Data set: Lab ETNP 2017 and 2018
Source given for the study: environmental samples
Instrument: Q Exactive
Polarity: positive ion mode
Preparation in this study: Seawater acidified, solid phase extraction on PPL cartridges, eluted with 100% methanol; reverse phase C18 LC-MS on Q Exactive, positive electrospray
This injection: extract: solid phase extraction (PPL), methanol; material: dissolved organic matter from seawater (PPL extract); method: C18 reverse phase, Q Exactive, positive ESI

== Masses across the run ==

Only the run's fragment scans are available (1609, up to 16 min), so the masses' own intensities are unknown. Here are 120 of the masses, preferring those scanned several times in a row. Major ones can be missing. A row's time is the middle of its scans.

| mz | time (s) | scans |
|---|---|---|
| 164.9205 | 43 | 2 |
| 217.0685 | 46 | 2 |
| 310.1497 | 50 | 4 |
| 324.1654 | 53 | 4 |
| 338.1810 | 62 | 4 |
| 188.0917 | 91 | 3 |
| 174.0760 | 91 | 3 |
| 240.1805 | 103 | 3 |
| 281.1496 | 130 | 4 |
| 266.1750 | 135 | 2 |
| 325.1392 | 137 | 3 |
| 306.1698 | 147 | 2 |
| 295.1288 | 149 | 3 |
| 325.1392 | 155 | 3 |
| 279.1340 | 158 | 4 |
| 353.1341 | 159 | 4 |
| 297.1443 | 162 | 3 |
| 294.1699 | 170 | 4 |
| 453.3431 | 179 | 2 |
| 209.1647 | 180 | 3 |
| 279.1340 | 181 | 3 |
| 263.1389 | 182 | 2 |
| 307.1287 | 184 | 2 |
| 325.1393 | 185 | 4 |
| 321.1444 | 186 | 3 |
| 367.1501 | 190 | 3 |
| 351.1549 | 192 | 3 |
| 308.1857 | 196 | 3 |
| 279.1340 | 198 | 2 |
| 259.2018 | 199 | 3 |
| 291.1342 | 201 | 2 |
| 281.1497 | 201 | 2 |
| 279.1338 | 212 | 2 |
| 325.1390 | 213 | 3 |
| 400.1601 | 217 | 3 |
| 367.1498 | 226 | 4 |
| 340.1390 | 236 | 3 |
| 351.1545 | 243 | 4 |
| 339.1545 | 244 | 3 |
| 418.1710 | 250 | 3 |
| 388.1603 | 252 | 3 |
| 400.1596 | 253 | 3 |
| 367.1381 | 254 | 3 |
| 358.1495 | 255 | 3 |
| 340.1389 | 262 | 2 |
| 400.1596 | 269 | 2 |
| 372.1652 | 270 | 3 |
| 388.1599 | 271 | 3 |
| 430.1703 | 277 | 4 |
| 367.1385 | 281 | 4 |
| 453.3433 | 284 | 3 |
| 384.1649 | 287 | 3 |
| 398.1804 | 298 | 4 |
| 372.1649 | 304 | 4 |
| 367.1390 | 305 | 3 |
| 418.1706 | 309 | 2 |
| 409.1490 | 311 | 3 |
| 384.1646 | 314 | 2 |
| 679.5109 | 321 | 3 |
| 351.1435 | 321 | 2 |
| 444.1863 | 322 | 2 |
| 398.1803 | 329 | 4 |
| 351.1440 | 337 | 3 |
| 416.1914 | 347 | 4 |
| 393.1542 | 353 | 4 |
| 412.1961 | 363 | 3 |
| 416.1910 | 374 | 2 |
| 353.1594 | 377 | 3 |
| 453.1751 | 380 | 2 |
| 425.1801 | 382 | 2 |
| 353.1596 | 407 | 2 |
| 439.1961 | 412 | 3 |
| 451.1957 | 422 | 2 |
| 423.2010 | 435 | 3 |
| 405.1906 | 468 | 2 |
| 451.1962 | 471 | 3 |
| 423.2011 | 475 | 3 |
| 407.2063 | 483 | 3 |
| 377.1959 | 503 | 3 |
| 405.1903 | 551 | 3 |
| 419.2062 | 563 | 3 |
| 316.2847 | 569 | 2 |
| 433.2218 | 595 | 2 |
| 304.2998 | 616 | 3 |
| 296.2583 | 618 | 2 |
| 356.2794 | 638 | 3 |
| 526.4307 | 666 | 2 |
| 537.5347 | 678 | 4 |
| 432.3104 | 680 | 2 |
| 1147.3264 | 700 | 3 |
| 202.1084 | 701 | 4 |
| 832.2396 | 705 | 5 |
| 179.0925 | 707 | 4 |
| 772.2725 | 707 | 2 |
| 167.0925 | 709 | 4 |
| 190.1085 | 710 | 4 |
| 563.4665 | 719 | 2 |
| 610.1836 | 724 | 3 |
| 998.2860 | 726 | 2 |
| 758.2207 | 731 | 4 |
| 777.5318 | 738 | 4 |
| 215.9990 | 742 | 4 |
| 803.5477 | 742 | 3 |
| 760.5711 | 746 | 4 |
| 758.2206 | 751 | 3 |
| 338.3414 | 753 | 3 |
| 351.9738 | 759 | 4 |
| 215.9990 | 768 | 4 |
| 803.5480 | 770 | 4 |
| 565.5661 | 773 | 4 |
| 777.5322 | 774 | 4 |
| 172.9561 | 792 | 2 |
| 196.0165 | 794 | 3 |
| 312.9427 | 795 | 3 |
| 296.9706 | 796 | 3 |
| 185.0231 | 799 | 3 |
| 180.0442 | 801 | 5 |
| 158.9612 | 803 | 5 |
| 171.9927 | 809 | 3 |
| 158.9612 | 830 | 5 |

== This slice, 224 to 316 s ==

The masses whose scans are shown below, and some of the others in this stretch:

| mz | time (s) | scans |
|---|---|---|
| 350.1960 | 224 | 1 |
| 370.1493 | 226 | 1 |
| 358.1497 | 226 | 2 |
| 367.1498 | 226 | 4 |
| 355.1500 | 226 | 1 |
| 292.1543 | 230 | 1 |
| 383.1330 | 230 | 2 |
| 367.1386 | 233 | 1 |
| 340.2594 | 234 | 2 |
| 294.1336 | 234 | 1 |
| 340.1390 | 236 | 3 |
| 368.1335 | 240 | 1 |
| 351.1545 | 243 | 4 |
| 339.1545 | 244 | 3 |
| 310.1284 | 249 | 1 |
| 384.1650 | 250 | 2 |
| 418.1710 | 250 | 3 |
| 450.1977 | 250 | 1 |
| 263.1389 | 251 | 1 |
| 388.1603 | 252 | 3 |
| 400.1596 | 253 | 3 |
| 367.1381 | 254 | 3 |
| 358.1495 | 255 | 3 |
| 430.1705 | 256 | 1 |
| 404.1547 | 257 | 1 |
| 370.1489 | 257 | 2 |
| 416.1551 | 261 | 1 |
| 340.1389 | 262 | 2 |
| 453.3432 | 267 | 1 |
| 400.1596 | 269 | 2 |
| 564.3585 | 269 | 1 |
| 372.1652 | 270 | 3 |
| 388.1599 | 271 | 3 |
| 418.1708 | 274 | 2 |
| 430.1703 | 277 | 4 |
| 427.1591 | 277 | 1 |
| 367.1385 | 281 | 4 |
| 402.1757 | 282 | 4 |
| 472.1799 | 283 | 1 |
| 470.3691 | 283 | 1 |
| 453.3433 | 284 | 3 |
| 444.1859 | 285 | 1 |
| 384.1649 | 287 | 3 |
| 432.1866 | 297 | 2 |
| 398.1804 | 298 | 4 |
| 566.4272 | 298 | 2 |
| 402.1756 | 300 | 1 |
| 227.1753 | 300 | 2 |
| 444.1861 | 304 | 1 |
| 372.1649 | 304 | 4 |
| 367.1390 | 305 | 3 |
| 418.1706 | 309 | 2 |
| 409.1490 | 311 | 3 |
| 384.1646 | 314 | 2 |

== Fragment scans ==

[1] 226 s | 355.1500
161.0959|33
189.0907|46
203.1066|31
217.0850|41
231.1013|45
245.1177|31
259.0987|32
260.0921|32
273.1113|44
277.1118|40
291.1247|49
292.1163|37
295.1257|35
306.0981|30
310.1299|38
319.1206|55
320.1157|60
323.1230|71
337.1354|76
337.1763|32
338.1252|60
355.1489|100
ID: The ion is C16H23N2O7+. Another ion of the same compound would help confirm this. (p = 0.97).
Peak formulas, by exact mass:
- 161.0959 C11H13O+
- 189.0907 C12H13O2+
- 203.1066 C13H15O2+
- 217.0850 C13H13O3+
- 231.1013 C14H15O3+
- 245.1177 C15H17O3+
- 260.0921 C14H14NO4+
- 306.0981 C15H16NO6+
- 323.1230 C15H19N2O6+
- 355.1489 C16H23N2O7+ (precursor)

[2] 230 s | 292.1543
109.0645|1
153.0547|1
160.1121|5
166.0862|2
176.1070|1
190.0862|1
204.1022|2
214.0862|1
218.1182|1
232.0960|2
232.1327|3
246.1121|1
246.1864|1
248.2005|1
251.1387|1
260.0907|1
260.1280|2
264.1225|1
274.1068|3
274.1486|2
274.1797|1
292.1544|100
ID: The ion is C16H22NO4+. A better scan would help confirm this. (p = 0.94).
Structure candidates for C16H21NO4 [M+H]+, most likely first:
- 0.08 COC1CC23C(=CC1O)CCN2CCC1COC(=O)C=C13 (in silico)
- 0.03 Obscurolide A4, COCc1ccc(NC2CC(=O)OC2C=CC(C)O)cc1
- 0.89 other
Peak formulas, by exact mass:
- 109.0645 C7H9O+
- 153.0547 C8H9O3+
- 160.1121 C11H14N+
- 166.0862 C9H12NO2+
- 176.1070 C11H14NO+
- 190.0862 C11H12NO2+
- 204.1022 C12H14NO2+
- 214.0862 C13H12NO2+
- 218.1182 C13H16NO2+
- 232.0960 C13H14NO3+
- 232.1327 C14H18NO2+
- 246.1121 C14H16NO3+
- 260.1280 C15H18NO3+
- 264.1225 C14H18NO4+
- 292.1544 C16H22NO4+ (precursor)

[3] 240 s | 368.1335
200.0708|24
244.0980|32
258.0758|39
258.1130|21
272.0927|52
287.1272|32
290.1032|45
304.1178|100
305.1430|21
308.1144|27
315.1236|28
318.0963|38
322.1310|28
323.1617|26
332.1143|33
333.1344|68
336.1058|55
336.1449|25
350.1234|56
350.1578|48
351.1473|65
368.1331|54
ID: Ion formula probably C17H22NO8+.

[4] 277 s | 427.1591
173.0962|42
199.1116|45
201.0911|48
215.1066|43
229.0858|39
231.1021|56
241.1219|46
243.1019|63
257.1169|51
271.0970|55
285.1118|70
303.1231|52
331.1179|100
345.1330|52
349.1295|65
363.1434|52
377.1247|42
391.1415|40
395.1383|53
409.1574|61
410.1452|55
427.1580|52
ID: Likely formula C20H26O10 ([M+H]+, ion C20H27O10+). (p = 0.92).
Peak formulas, by exact mass:
- 173.0962 C12H13O+
- 199.1116 C14H15O+
- 201.0911 C13H13O2+
- 215.1066 C14H15O2+
- 229.0858 C14H13O3+
- 231.1021 C14H15O3+
- 241.1219 C16H17O2+
- 243.1019 C15H15O3+
- 257.1169 C16H17O3+
- 285.1118 C17H17O4+
- 303.1231 C17H19O5+
- 331.1179 C18H19O6+
- 345.1330 C19H21O6+
- 363.1434 C19H23O7+
- 427.1580 C20H27O10+ (precursor)

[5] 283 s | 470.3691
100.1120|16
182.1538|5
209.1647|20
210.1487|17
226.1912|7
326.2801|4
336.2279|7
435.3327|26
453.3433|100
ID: [M+NH4]+ of C24H44N4O4; best candidate, uncertain: O=C1CCCCC(=O)NCCCCCCNC(=O)CCCCC(=O)NCCCCCCN1. (p = 0.68). Class: Lactams.
Structure candidates for C24H44N4O4 [M+NH4]+, most likely first:
- 0.68 O=C1CCCCC(=O)NCCCCCCNC(=O)CCCCC(=O)NCCCCCCN1
- 0.32 other
Peak formulas, by exact mass:
- 100.1120 C6H14N+
- 182.1538 C11H20NO+
- 209.1647 C12H21N2O+
- 210.1487 C12H20NO2+
- 226.1912 C12H24N3O+
- 435.3327 C24H43N4O3+
- 453.3433 C24H45N4O4+

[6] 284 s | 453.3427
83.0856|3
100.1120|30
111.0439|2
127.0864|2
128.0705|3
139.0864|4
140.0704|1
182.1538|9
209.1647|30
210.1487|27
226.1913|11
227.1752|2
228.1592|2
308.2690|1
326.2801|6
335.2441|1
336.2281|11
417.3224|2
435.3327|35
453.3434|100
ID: Comes out with scan 5, and together they fit one molecule, C24H44N4O4, as [M+NH4]+ there and [M+H]+ here. So this ion is probably C24H45N4O4+.
Peak formulas, by exact mass:
- 83.0856 C6H11+
- 100.1120 C6H14N+
- 111.0439 C6H7O2+
- 127.0864 C6H11N2O+
- 128.0705 C6H10NO2+
- 139.0864 C7H11N2O+
- 140.0704 C7H10NO2+
- 182.1538 C11H20NO+
- 209.1647 C12H21N2O+
- 210.1487 C12H20NO2+
- 226.1913 C12H24N3O+
- 227.1752 C12H23N2O2+
- 228.1592 C12H22NO3+
- 326.2801 C18H36N3O2+
- 336.2281 C18H30N3O3+
- 417.3224 C24H41N4O2+
- 435.3327 C24H43N4O3+
- 453.3434 C24H45N4O4+ (precursor)

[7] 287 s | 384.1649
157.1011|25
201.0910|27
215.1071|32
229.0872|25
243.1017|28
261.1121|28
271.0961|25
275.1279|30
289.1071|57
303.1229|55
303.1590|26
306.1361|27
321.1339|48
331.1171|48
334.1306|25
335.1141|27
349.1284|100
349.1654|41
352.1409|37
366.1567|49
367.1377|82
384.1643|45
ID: The ion is C18H26NO8+. (p = 1.00).
Peak formulas, by exact mass:
- 157.1011 C12H13+
- 201.0910 C13H13O2+
- 215.1071 C14H15O2+
- 243.1017 C15H15O3+
- 261.1121 C15H17O4+
- 271.0961 C16H15O4+
- 275.1279 C16H19O4+
- 289.1071 C16H17O5+
- 303.1229 C17H19O5+
- 321.1339 C17H21O6+
- 331.1171 C18H19O6+
- 349.1284 C18H21O7+
- 367.1377 C18H23O8+
- 384.1643 C18H26NO8+ (precursor)

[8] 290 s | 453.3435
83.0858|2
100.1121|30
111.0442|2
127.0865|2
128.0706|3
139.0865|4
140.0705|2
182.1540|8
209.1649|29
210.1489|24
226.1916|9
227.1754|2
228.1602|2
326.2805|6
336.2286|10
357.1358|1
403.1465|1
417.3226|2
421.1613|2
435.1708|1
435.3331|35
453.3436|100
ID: Elutes with scan 5, and the two masses fit one molecule, C24H44N4O4, as [M+NH4]+ there and [M+H]+ here. That would make the ion C24H45N4O4+.
Peak formulas, by exact mass:
- 83.0858 C6H11+
- 100.1121 C6H14N+
- 111.0442 C6H7O2+
- 127.0865 C6H11N2O+
- 128.0706 C6H10NO2+
- 139.0865 C7H11N2O+
- 140.0705 C7H10NO2+
- 182.1540 C11H20NO+
- 209.1649 C12H21N2O+
- 210.1489 C12H20NO2+
- 226.1916 C12H24N3O+
- 227.1754 C12H23N2O2+
- 228.1602 C12H22NO3+
- 326.2805 C18H36N3O2+
- 336.2286 C18H30N3O3+
- 417.3226 C24H41N4O2+
- 435.3331 C24H43N4O3+
- 453.3436 C24H45N4O4+ (precursor)

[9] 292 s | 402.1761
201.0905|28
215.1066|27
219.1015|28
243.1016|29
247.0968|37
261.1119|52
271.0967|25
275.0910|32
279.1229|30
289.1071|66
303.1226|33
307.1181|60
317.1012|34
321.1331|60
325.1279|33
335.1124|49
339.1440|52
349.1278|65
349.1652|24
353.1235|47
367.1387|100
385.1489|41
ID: Likely formula C18H24O9 ([M+NH4]+, ion C18H28NO9+). (p = 0.99).
Peak formulas, by exact mass:
- 201.0905 C13H13O2+
- 215.1066 C14H15O2+
- 219.1015 C13H15O3+
- 243.1016 C15H15O3+
- 261.1119 C15H17O4+
- 271.0967 C16H15O4+
- 275.0910 C15H15O5+
- 279.1229 C15H19O5+
- 289.1071 C16H17O5+
- 303.1226 C17H19O5+
- 307.1181 C16H19O6+
- 317.1012 C17H17O6+
- 321.1331 C17H21O6+
- 325.1279 C16H21O7+
- 335.1124 C17H19O7+
- 339.1440 C17H23O7+
- 349.1278 C18H21O7+
- 353.1235 C17H21O8+
- 367.1387 C18H23O8+
- 385.1489 C18H25O9+

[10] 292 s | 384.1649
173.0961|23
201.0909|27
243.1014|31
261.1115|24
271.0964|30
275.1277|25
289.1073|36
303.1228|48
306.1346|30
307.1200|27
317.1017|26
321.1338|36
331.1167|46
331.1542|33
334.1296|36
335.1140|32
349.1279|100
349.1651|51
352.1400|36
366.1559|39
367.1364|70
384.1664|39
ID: The ion is C18H26NO8+. (p = 1.00).
Peak formulas, by exact mass:
- 173.0961 C12H13O+
- 201.0909 C13H13O2+
- 243.1014 C15H15O3+
- 261.1115 C15H17O4+
- 271.0964 C16H15O4+
- 275.1277 C16H19O4+
- 289.1073 C16H17O5+
- 303.1228 C17H19O5+
- 306.1346 C16H20NO5+
- 317.1017 C17H17O6+
- 321.1338 C17H21O6+
- 331.1167 C18H19O6+
- 334.1296 C17H20NO6+
- 349.1279 C18H21O7+
- 352.1400 C17H22NO7+
- 366.1559 C18H24NO7+
- 384.1664 C18H26NO8+ (precursor)

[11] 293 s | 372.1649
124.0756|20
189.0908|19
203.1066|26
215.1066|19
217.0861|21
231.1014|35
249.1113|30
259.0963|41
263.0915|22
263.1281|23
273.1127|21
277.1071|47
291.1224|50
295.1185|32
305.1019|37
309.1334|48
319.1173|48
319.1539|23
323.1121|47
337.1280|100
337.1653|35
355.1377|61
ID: The ion is C17H26NO8+. (p = 1.00).
Peak formulas, by exact mass:
- 189.0908 C12H13O2+
- 203.1066 C13H15O2+
- 215.1066 C14H15O2+
- 231.1014 C14H15O3+
- 249.1113 C14H17O4+
- 259.0963 C15H15O4+
- 263.0915 C14H15O5+
- 263.1281 C15H19O4+
- 273.1127 C16H17O4+
- 277.1071 C15H17O5+
- 291.1224 C16H19O5+
- 295.1185 C15H19O6+
- 305.1019 C16H17O6+
- 309.1334 C16H21O6+
- 319.1173 C17H19O6+
- 323.1121 C16H19O7+
- 337.1280 C17H21O7+
- 355.1377 C17H23O8+

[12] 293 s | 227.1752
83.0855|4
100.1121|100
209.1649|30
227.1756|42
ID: The ion is C12H23N2O2+. (p = 1.00).
Peak formulas, by exact mass:
- 83.0855 C6H11+
- 100.1121 C6H14N+
- 209.1649 C12H21N2O+
- 227.1756 C12H23N2O2+ (precursor)

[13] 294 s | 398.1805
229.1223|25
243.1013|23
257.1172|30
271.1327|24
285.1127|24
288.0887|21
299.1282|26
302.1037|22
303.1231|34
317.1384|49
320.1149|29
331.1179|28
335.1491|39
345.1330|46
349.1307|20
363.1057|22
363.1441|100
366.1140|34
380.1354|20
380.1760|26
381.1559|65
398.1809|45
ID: Likely formula C19H24O8 ([M+NH4]+, ion C19H28NO8+). (p = 0.94).
Peak formulas, by exact mass:
- 229.1223 C15H17O2+
- 257.1172 C16H17O3+
- 271.1327 C17H19O3+
- 285.1127 C17H17O4+
- 299.1282 C18H19O4+
- 303.1231 C17H19O5+
- 317.1384 C18H21O5+
- 331.1179 C18H19O6+
- 335.1491 C18H23O6+
- 345.1330 C19H21O6+
- 363.1441 C19H23O7+
- 398.1809 C19H28NO8+ (precursor)

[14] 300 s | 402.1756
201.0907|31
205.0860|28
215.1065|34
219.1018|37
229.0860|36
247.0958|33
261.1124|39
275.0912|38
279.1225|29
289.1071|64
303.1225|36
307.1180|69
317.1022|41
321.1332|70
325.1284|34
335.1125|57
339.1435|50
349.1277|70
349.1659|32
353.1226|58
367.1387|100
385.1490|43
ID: Likely formula C18H24O9 ([M+NH4]+, ion C18H28NO9+). (p = 0.99).
Peak formulas, by exact mass:
- 201.0907 C13H13O2+
- 205.0860 C12H13O3+
- 215.1065 C14H15O2+
- 219.1018 C13H15O3+
- 261.1124 C15H17O4+
- 275.0912 C15H15O5+
- 279.1225 C15H19O5+
- 289.1071 C16H17O5+
- 303.1225 C17H19O5+
- 307.1180 C16H19O6+
- 317.1022 C17H17O6+
- 321.1332 C17H21O6+
- 325.1284 C16H21O7+
- 335.1125 C17H19O7+
- 339.1435 C17H23O7+
- 349.1277 C18H21O7+
- 353.1226 C17H21O8+
- 367.1387 C18H23O8+
- 385.1490 C18H25O9+

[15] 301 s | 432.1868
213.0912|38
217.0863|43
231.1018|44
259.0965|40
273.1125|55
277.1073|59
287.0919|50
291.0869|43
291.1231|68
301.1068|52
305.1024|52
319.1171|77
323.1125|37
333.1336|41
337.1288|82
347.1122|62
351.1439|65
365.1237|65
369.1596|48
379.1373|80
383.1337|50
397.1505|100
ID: Likely formula C19H26O10 ([M+NH4]+, ion C19H30NO10+). (p = 0.91).
Peak formulas, by exact mass:
- 213.0912 C14H13O2+
- 217.0863 C13H13O3+
- 231.1018 C14H15O3+
- 273.1125 C16H17O4+
- 287.0919 C16H15O5+
- 291.1231 C16H19O5+
- 301.1068 C17H17O5+
- 305.1024 C16H17O6+
- 319.1171 C17H19O6+
- 323.1125 C16H19O7+
- 333.1336 C18H21O6+
- 337.1288 C17H21O7+
- 347.1122 C18H19O7+
- 351.1439 C18H23O7+
- 365.1237 C18H21O8+
- 379.1373 C19H23O8+
- 383.1337 C18H23O9+
- 397.1505 C19H25O9+

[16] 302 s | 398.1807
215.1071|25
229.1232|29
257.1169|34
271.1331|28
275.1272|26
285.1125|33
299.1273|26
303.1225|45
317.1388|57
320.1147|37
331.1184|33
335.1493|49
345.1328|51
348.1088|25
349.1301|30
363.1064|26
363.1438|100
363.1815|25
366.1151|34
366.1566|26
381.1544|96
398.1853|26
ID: The ion is C19H28NO8+. (p = 1.00).
Peak formulas, by exact mass:
- 215.1071 C14H15O2+
- 229.1232 C15H17O2+
- 257.1169 C16H17O3+
- 271.1331 C17H19O3+
- 275.1272 C16H19O4+
- 285.1125 C17H17O4+
- 299.1273 C18H19O4+
- 303.1225 C17H19O5+
- 317.1388 C18H21O5+
- 331.1184 C18H19O6+
- 335.1493 C18H23O6+
- 345.1328 C19H21O6+
- 363.1438 C19H23O7+
- 381.1544 C19H25O8+
- 398.1853 C19H28NO8+ (precursor)

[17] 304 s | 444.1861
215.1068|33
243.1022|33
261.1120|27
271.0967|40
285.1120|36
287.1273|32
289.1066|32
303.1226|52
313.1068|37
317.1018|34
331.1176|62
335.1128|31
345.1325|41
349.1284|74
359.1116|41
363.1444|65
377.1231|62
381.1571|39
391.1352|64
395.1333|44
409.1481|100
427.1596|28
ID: Likely formula C20H26O10 ([M+NH4]+, ion C20H30NO10+). (p = 0.96).
Peak formulas, by exact mass:
- 215.1068 C14H15O2+
- 243.1022 C15H15O3+
- 261.1120 C15H17O4+
- 285.1120 C17H17O4+
- 287.1273 C17H19O4+
- 303.1226 C17H19O5+
- 313.1068 C18H17O5+
- 317.1018 C17H17O6+
- 331.1176 C18H19O6+
- 335.1128 C17H19O7+
- 345.1325 C19H21O6+
- 349.1284 C18H21O7+
- 359.1116 C19H19O7+
- 363.1444 C19H23O7+
- 377.1231 C19H21O8+
- 395.1333 C19H23O9+
- 409.1481 C20H25O9+
- 427.1596 C20H27O10+

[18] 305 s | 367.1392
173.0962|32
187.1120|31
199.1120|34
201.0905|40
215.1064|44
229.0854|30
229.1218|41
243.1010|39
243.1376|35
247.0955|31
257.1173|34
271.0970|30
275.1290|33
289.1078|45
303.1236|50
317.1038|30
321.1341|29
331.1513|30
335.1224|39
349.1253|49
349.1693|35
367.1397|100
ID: Likely formula C18H22O8 ([M+H]+, ion C18H23O8+). (p = 0.94).
Peak formulas, by exact mass:
- 173.0962 C12H13O+
- 187.1120 C13H15O+
- 199.1120 C14H15O+
- 201.0905 C13H13O2+
- 215.1064 C14H15O2+
- 229.0854 C14H13O3+
- 229.1218 C15H17O2+
- 243.1010 C15H15O3+
- 243.1376 C16H19O2+
- 247.0955 C14H15O4+
- 257.1173 C16H17O3+
- 271.0970 C16H15O4+
- 289.1078 C16H17O5+
- 303.1236 C17H19O5+
- 321.1341 C17H21O6+
- 367.1397 C18H23O8+ (precursor)

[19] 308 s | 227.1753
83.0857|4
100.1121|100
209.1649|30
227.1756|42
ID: The ion is C12H23N2O2+. (p = 1.00).
Peak formulas, by exact mass:
- 83.0857 C6H11+
- 100.1121 C6H14N+
- 209.1649 C12H21N2O+
- 227.1756 C12H23N2O2+ (precursor)

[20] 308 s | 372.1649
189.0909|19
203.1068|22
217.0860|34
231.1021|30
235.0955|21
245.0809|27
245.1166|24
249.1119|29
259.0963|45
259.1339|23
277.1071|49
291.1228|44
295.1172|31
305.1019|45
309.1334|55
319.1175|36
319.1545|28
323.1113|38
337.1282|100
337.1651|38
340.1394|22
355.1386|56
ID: The ion is C17H26NO8+. (p = 1.00).
Peak formulas, by exact mass:
- 189.0909 C12H13O2+
- 203.1068 C13H15O2+
- 231.1021 C14H15O3+
- 235.0955 C13H15O4+
- 245.0809 C14H13O4+
- 245.1166 C15H17O3+
- 249.1119 C14H17O4+
- 259.0963 C15H15O4+
- 277.1071 C15H17O5+
- 291.1228 C16H19O5+
- 295.1172 C15H19O6+
- 305.1019 C16H17O6+
- 309.1334 C16H21O6+
- 319.1175 C17H19O6+
- 337.1282 C17H21O7+
- 340.1394 C16H22NO7+
- 355.1386 C17H23O8+

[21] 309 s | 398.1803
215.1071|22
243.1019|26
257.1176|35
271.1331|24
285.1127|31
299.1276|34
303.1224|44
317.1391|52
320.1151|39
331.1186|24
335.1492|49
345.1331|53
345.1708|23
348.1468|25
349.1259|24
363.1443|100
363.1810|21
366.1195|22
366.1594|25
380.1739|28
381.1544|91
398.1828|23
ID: Likely formula C19H24O8 ([M+NH4]+, ion C19H28NO8+). (p = 0.97).
Peak formulas, by exact mass:
- 215.1071 C14H15O2+
- 257.1176 C16H17O3+
- 271.1331 C17H19O3+
- 285.1127 C17H17O4+
- 299.1276 C18H19O4+
- 303.1224 C17H19O5+
- 317.1391 C18H21O5+
- 331.1186 C18H19O6+
- 335.1492 C18H23O6+
- 345.1331 C19H21O6+
- 363.1443 C19H23O7+
- 381.1544 C19H25O8+
- 398.1828 C19H28NO8+ (precursor)

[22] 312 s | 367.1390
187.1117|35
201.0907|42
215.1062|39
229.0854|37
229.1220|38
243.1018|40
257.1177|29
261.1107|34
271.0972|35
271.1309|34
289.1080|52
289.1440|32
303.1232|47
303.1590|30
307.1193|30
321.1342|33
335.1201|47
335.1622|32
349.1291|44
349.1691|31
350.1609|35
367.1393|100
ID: Likely formula C18H22O8 ([M+H]+, ion C18H23O8+). (p = 0.95).
Peak formulas, by exact mass:
- 187.1117 C13H15O+
- 201.0907 C13H13O2+
- 215.1062 C14H15O2+
- 229.0854 C14H13O3+
- 229.1220 C15H17O2+
- 243.1018 C15H15O3+
- 257.1177 C16H17O3+
- 271.0972 C16H15O4+
- 289.1080 C16H17O5+
- 289.1440 C17H21O4+
- 303.1232 C17H19O5+
- 321.1342 C17H21O6+
- 349.1291 C18H21O7+
- 367.1393 C18H23O8+ (precursor)

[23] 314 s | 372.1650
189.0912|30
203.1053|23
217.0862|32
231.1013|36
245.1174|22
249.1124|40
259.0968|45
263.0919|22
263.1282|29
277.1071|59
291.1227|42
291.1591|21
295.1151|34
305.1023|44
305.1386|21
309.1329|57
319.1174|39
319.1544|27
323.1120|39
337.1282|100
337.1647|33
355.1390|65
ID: Likely formula C17H22O8 ([M+NH4]+, ion C17H26NO8+). (p = 0.97).
Peak formulas, by exact mass:
- 189.0912 C12H13O2+
- 231.1013 C14H15O3+
- 245.1174 C15H17O3+
- 249.1124 C14H17O4+
- 259.0968 C15H15O4+
- 263.0919 C14H15O5+
- 263.1282 C15H19O4+
- 277.1071 C15H17O5+
- 291.1227 C16H19O5+
- 305.1023 C16H17O6+
- 309.1329 C16H21O6+
- 319.1174 C17H19O6+
- 323.1120 C16H19O7+
- 337.1282 C17H21O7+
- 355.1390 C17H23O8+

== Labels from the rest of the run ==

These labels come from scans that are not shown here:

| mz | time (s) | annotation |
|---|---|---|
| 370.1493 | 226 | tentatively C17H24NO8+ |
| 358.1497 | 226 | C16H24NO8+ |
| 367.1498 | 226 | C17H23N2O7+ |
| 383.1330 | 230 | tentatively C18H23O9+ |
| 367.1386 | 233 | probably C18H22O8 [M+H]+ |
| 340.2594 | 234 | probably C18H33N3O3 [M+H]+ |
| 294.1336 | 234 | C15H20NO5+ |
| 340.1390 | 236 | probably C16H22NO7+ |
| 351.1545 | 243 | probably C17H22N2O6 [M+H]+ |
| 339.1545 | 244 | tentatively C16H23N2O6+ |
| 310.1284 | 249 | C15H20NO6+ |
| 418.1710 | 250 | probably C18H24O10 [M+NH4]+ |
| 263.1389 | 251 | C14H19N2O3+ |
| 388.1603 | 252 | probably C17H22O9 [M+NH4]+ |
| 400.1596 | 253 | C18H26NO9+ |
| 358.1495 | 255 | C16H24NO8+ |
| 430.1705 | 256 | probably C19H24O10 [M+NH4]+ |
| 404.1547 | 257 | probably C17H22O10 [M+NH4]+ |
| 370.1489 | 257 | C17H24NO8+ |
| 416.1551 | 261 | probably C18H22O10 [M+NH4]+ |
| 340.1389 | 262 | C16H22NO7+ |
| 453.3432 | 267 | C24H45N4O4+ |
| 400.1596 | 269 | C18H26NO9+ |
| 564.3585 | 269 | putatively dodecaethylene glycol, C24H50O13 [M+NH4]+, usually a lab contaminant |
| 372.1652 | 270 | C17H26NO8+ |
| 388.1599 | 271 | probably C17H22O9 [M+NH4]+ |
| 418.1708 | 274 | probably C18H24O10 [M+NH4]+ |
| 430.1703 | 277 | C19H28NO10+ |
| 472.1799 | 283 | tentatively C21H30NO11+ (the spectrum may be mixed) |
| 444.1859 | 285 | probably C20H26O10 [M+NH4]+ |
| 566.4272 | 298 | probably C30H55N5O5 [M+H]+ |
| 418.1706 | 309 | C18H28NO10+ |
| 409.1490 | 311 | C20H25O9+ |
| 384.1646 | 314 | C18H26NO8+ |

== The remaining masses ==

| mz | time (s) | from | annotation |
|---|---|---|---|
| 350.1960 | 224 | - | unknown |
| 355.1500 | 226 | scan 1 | probably C16H23N2O7+ |
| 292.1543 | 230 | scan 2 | probably C16H22NO4+ |
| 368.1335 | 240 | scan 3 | tentatively C17H22NO8+ |
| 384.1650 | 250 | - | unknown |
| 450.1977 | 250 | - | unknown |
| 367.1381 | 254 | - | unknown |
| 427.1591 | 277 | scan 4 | probably C20H26O10 [M+H]+ |
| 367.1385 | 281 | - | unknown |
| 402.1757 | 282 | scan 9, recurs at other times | probably C18H24O9 [M+NH4]+ (perhaps background, or a peak's tail) |
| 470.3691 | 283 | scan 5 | tentatively O=C1CCCCC(=O)NCCCCCCNC(=O)CCCCC(=O)NCCCCCCN1, C24H44N4O4 [M+NH4]+, usually a lab contaminant |
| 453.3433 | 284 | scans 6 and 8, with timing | probably [M+H]+ of the molecule that gives 470.3691 (tentatively O=C1CCCCC(=O)NCCCCCCNC(=O)CCCCC(=O)NCCCCCCN1), usually a lab contaminant |
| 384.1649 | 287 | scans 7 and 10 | C18H26NO8+ |
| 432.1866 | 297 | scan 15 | probably C19H26O10 [M+NH4]+ |
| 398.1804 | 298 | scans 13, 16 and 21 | probably C19H24O8 [M+NH4]+ |
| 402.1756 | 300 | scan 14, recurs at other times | probably C18H24O9 [M+NH4]+ (perhaps background, or a peak's tail) |
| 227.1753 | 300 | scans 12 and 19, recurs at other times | C12H23N2O2+ (perhaps background, or a peak's tail) |
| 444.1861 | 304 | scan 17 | probably C20H26O10 [M+NH4]+ |
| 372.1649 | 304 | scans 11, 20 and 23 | probably C17H22O8 [M+NH4]+ |
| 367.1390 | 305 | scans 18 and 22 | probably C18H22O8 [M+H]+ |

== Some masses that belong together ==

- At 283 s, 2 masses probably come from one molecule, tentatively O=C1CCCCC(=O)NCCCCCCNC(=O)CCCCC(=O)NCCCCCCN1 (C24H44N4O4), usually a lab contaminant: 470.3691 [M+NH4]+ and 453.3433 [M+H]+.